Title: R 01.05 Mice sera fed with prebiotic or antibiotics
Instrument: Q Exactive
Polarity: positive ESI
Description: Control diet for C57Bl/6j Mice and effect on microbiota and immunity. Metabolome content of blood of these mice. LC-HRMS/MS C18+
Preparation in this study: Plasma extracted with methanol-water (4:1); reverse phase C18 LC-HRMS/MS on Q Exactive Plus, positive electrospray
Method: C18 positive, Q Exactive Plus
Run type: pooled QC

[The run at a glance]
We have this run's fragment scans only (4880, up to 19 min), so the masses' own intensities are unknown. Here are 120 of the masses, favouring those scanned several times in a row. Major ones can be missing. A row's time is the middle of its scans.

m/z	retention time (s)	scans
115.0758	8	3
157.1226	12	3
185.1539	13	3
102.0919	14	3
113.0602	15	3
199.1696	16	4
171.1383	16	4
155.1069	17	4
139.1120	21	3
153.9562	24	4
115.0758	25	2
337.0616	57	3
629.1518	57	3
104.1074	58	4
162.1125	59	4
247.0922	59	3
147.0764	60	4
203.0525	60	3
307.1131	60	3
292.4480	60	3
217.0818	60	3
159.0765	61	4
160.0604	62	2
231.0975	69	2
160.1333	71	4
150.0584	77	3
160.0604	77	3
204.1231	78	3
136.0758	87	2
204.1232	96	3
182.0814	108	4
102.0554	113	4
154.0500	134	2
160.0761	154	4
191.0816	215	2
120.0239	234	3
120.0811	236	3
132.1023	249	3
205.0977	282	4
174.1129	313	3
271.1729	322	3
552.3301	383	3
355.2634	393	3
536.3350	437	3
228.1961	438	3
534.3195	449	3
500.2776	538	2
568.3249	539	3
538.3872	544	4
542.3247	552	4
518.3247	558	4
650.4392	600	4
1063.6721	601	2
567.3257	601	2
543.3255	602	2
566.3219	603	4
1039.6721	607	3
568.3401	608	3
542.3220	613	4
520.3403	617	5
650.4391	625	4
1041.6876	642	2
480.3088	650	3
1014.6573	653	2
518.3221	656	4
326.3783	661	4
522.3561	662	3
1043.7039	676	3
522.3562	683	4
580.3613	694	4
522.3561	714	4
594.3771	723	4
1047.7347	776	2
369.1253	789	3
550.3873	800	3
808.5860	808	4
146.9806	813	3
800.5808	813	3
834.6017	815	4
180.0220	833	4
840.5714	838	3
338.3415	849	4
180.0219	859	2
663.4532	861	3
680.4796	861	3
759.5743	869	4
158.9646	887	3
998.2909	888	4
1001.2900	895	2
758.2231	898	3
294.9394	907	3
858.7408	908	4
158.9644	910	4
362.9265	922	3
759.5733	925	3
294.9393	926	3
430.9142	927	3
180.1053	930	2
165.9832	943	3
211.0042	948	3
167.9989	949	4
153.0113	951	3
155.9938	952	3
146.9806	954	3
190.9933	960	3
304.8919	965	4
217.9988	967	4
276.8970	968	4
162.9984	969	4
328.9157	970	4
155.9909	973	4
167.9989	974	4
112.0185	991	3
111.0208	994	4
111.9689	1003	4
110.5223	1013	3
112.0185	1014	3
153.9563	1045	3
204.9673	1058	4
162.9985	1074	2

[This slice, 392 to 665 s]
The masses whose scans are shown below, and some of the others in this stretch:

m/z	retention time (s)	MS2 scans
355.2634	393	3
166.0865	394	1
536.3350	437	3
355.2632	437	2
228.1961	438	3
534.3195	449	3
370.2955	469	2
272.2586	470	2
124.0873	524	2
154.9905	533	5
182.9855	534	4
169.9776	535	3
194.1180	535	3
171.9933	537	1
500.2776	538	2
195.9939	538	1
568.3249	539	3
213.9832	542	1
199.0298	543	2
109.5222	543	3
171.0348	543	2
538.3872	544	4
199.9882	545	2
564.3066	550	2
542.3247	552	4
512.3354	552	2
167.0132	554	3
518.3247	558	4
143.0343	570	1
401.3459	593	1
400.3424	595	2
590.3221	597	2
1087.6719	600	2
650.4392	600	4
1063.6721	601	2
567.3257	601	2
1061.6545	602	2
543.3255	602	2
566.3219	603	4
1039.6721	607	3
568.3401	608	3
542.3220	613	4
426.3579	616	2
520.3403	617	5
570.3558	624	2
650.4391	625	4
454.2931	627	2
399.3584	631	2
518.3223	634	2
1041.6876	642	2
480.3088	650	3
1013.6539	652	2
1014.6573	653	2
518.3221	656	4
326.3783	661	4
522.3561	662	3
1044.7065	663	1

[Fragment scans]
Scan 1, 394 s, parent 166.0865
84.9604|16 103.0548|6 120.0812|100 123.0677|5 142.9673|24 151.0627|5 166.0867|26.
Ion formula C9H12NO2+; adduct and structure open. A better scan would help confirm this.
Peaks:
- 166.0867 = precursor
- 120.0812 = C8H10N+
- 103.0548 = C8H7+
Candidates for C9H8O2 [M+NH4]+, with the chance of each:
- Cinnamic acid, O=C(O)C=Cc1ccccc1, p=0.20
- none of these, p=0.80

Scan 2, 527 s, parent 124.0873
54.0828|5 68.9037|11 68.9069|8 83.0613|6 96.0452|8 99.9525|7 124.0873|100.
Tentative composition C6H10N3+. A better scan would help confirm this.

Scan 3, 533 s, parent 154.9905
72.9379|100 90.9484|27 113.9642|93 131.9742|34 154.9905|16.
Reads as inorganic or metal-containing ion.

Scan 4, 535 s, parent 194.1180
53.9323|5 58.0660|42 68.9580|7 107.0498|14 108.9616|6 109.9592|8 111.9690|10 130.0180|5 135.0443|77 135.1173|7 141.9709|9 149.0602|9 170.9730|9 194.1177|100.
[M]+ of C11H16NO2; best candidate, uncertain: (4-carboxyphenyl)methyl-trimethylazanium, C[N+](C)(C)Cc1ccc(C(=O)O)cc1.
Peaks:
- 194.1177 = precursor
- 149.0602 = C9H9O2+
- 135.1173 = C10H15+
- 135.0443 = C8H7O2+
- 107.0498 = C7H7O+
- 58.0660 = C3H8N+
Candidates for C11H16NO2 [M]+, with the chance of each:
- (4-carboxyphenyl)methyl-trimethylazanium, C[N+](C)(C)Cc1ccc(C(=O)O)cc1, p=0.55
- (3-carboxyphenyl)methyl-trimethylazanium, C[N+](C)(C)Cc1cccc(C(=O)O)c1, p=0.06
- none of these, p=0.39

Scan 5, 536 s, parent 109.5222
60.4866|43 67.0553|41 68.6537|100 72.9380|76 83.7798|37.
Reads as inorganic or metal-containing ion. A better scan would help confirm this.

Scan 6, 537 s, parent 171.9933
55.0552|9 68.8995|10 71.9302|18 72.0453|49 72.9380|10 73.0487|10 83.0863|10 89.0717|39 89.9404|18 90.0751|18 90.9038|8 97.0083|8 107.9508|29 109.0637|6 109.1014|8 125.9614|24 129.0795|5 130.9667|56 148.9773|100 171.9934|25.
Reads as inorganic or metal-containing ion.

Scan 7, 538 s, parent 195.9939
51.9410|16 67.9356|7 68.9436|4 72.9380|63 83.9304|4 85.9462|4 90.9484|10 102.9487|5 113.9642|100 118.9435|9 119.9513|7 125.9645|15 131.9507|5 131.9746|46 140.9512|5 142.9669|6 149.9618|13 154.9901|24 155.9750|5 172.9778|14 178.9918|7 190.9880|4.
Reads as inorganic or metal-containing ion.

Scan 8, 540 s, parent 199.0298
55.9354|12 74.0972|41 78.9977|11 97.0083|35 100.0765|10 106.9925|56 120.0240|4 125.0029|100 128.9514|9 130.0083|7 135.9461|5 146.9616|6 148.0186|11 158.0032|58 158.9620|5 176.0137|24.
No formula scored well. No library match.

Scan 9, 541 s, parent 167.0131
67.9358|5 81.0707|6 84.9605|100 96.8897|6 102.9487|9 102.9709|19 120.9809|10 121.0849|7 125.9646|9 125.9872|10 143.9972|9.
Reads as inorganic or metal-containing ion.

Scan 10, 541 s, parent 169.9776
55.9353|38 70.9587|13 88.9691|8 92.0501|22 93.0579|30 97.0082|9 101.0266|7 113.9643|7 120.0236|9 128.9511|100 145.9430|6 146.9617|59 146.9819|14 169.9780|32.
Reads as inorganic or metal-containing ion.

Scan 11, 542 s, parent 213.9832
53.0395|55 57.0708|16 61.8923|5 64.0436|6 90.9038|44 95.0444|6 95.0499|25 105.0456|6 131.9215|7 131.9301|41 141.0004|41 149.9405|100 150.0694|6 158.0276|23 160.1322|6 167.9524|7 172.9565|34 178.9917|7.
No formula scored well. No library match.

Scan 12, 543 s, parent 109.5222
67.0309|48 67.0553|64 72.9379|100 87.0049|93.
Reads as inorganic or metal-containing ion. A better scan would help confirm this.

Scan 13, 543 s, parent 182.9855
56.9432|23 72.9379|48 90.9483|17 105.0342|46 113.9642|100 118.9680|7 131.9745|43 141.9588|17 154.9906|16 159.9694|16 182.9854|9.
Reads as inorganic or metal-containing ion.

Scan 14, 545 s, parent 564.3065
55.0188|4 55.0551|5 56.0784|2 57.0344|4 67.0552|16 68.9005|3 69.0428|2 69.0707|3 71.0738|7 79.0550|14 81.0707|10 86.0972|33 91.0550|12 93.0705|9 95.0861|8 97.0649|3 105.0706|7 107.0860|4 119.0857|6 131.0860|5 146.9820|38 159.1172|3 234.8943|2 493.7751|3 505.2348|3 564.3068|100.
Tentatively the lipid LPC 20:5 (C28H48NO7P, [M+Na]+).
Peaks:
- 564.3068 = precursor
- 505.2348 = C25H39NaO7P+
- 159.1172 = C12H15+
- 146.9820 = C2H5NaO4P+
- 131.0860 = C10H11+
- 119.0857 = C9H11+
- 107.0860 = C8H11+
- 105.0706 = C8H9+
- 97.0649 = C6H9O+
- 95.0861 = C7H11+
- 93.0705 = C7H9+
- 91.0550 = C7H7+
- 86.0972 = C5H12N+
- 81.0707 = C6H9+
- 79.0550 = C6H7+
- 69.0707 = C5H9+
- 67.0552 = C5H7+
- 57.0344 = C3H5O+
- 55.0551 = C4H7+
- 55.0188 = C3H3O+

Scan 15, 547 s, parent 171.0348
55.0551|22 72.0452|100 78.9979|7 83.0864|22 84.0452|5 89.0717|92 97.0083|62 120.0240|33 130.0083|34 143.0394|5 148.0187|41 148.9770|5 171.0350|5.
No formula scored well. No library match.

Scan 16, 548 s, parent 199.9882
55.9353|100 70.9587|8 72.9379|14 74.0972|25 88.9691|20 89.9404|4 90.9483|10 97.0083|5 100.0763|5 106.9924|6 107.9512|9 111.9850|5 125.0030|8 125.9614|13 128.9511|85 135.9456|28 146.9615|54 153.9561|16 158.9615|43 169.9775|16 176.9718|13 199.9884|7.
Reads as inorganic or metal-containing ion.

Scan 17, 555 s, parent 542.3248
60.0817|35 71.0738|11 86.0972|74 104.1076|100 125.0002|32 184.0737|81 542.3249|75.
Elutes with scan 14, and the two masses fit one molecule, C28H48NO7P, as [M+Na]+ there and [M+H]+ here. Fragments are those of a lysophosphatidylcholine. Mass fits LPC 20:5, C28H48NO7P, as [M+H]+.
Peaks:
- 542.3249 = precursor
- 184.0737 = C5H15NO4P+
- 125.0002 = C2H6O4P+
- 104.1076 = C5H14NO+
- 86.0972 = C5H12N+
- 60.0817 = C3H10N+

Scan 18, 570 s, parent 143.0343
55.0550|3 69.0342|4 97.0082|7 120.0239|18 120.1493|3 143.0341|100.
Precursor loses C2H2O3 to 69.0342. No formula scored well. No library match.

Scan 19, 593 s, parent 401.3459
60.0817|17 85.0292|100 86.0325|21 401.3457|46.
Ion formula C23H46NO4+; adduct and structure open. Likely class: Fatty Acyls. What was isolated is the M+1 isotope of that ion.

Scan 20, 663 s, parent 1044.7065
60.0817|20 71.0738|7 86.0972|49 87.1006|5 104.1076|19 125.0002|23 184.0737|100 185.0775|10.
No formula scored well. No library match.

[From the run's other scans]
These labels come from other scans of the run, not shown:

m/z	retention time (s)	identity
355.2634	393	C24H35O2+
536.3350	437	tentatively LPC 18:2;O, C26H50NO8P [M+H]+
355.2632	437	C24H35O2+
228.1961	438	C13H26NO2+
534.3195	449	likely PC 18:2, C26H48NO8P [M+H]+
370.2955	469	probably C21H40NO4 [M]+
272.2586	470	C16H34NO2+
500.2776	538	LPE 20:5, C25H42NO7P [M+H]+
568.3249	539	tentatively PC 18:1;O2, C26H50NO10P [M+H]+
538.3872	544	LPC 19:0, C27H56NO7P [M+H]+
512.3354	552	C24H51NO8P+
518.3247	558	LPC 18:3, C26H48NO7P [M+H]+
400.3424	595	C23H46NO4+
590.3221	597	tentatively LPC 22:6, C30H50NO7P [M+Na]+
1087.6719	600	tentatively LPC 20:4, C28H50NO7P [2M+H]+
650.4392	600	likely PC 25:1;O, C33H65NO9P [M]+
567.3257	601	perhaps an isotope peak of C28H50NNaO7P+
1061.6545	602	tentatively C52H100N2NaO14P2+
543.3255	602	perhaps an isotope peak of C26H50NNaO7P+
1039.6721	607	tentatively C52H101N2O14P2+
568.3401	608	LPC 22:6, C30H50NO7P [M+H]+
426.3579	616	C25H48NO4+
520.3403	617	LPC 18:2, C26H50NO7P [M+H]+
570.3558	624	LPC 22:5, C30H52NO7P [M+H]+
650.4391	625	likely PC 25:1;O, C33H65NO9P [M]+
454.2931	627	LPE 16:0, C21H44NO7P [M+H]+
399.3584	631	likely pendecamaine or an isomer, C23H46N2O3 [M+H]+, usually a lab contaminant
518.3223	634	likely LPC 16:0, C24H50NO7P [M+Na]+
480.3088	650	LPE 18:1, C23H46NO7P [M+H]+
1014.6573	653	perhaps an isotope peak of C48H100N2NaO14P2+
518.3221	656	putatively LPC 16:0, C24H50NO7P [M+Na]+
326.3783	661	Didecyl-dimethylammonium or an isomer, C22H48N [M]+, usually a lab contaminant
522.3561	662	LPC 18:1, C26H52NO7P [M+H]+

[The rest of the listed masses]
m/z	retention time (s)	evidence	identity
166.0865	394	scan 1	probably C9H12NO2+
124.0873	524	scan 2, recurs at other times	tentatively C6H10N3+ (perhaps background, or a peak's tail)
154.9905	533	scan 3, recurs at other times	probably an inorganic or metal-containing ion (perhaps background, or a peak's tail)
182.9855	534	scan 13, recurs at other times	probably an inorganic or metal-containing ion (perhaps background, or a peak's tail)
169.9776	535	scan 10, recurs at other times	probably an inorganic or metal-containing ion (perhaps background, or a peak's tail)
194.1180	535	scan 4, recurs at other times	tentatively (4-carboxyphenyl)methyl-trimethylazanium, C11H16NO2 [M]+, usually a lab contaminant (perhaps background, or a peak's tail)
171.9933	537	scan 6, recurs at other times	probably an inorganic or metal-containing ion (perhaps background, or a peak's tail)
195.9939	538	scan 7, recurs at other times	probably an inorganic or metal-containing ion (perhaps background, or a peak's tail)
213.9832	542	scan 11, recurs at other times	unassigned (perhaps background, or a peak's tail)
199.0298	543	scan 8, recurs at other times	unassigned (perhaps background, or a peak's tail)
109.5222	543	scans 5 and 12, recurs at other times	probably an inorganic or metal-containing ion (perhaps background, or a peak's tail)
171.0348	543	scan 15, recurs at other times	unassigned (perhaps background, or a peak's tail)
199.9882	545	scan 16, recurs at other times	probably an inorganic or metal-containing ion (perhaps background, or a peak's tail)
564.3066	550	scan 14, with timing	probably [M+Na]+ of the molecule that gives 542.3247 (LPC 20:5)
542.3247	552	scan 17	LPC 20:5, C28H48NO7P [M+H]+
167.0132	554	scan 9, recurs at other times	probably an inorganic or metal-containing ion (perhaps background, or a peak's tail)
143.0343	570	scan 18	unassigned
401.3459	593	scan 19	perhaps an isotope peak of C23H46NO4+
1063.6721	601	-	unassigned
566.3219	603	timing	probably [M+Na]+ of the molecule that gives 1087.6719 (tentatively LPC 20:4)
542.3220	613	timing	probably [M+Na]+ of the molecule that gives 520.3403 (LPC 18:2)
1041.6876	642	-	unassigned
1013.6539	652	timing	probably [2M+Na]+ of the molecule that gives 518.3221 (putatively LPC 16:0)
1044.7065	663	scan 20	unassigned

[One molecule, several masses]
- At 552 s, 2 masses probably come from one molecule, LPC 20:5 (C28H48NO7P): 542.3247 [M+H]+ and 564.3066 [M+Na]+.
- At 600 s, 2 masses probably come from one molecule, tentatively LPC 20:4 (C28H50NO7P): 1087.6719 [2M+H]+ and 566.3219 [M+Na]+.
- At 617 s, 2 masses probably come from one molecule, LPC 18:2 (C26H50NO7P): 520.3403 [M+H]+ and 542.3220 [M+Na]+.
- At 656 s, 2 masses probably come from one molecule, putatively LPC 16:0 (C24H50NO7P): 518.3221 [M+Na]+ and 1013.6539 [2M+Na]+.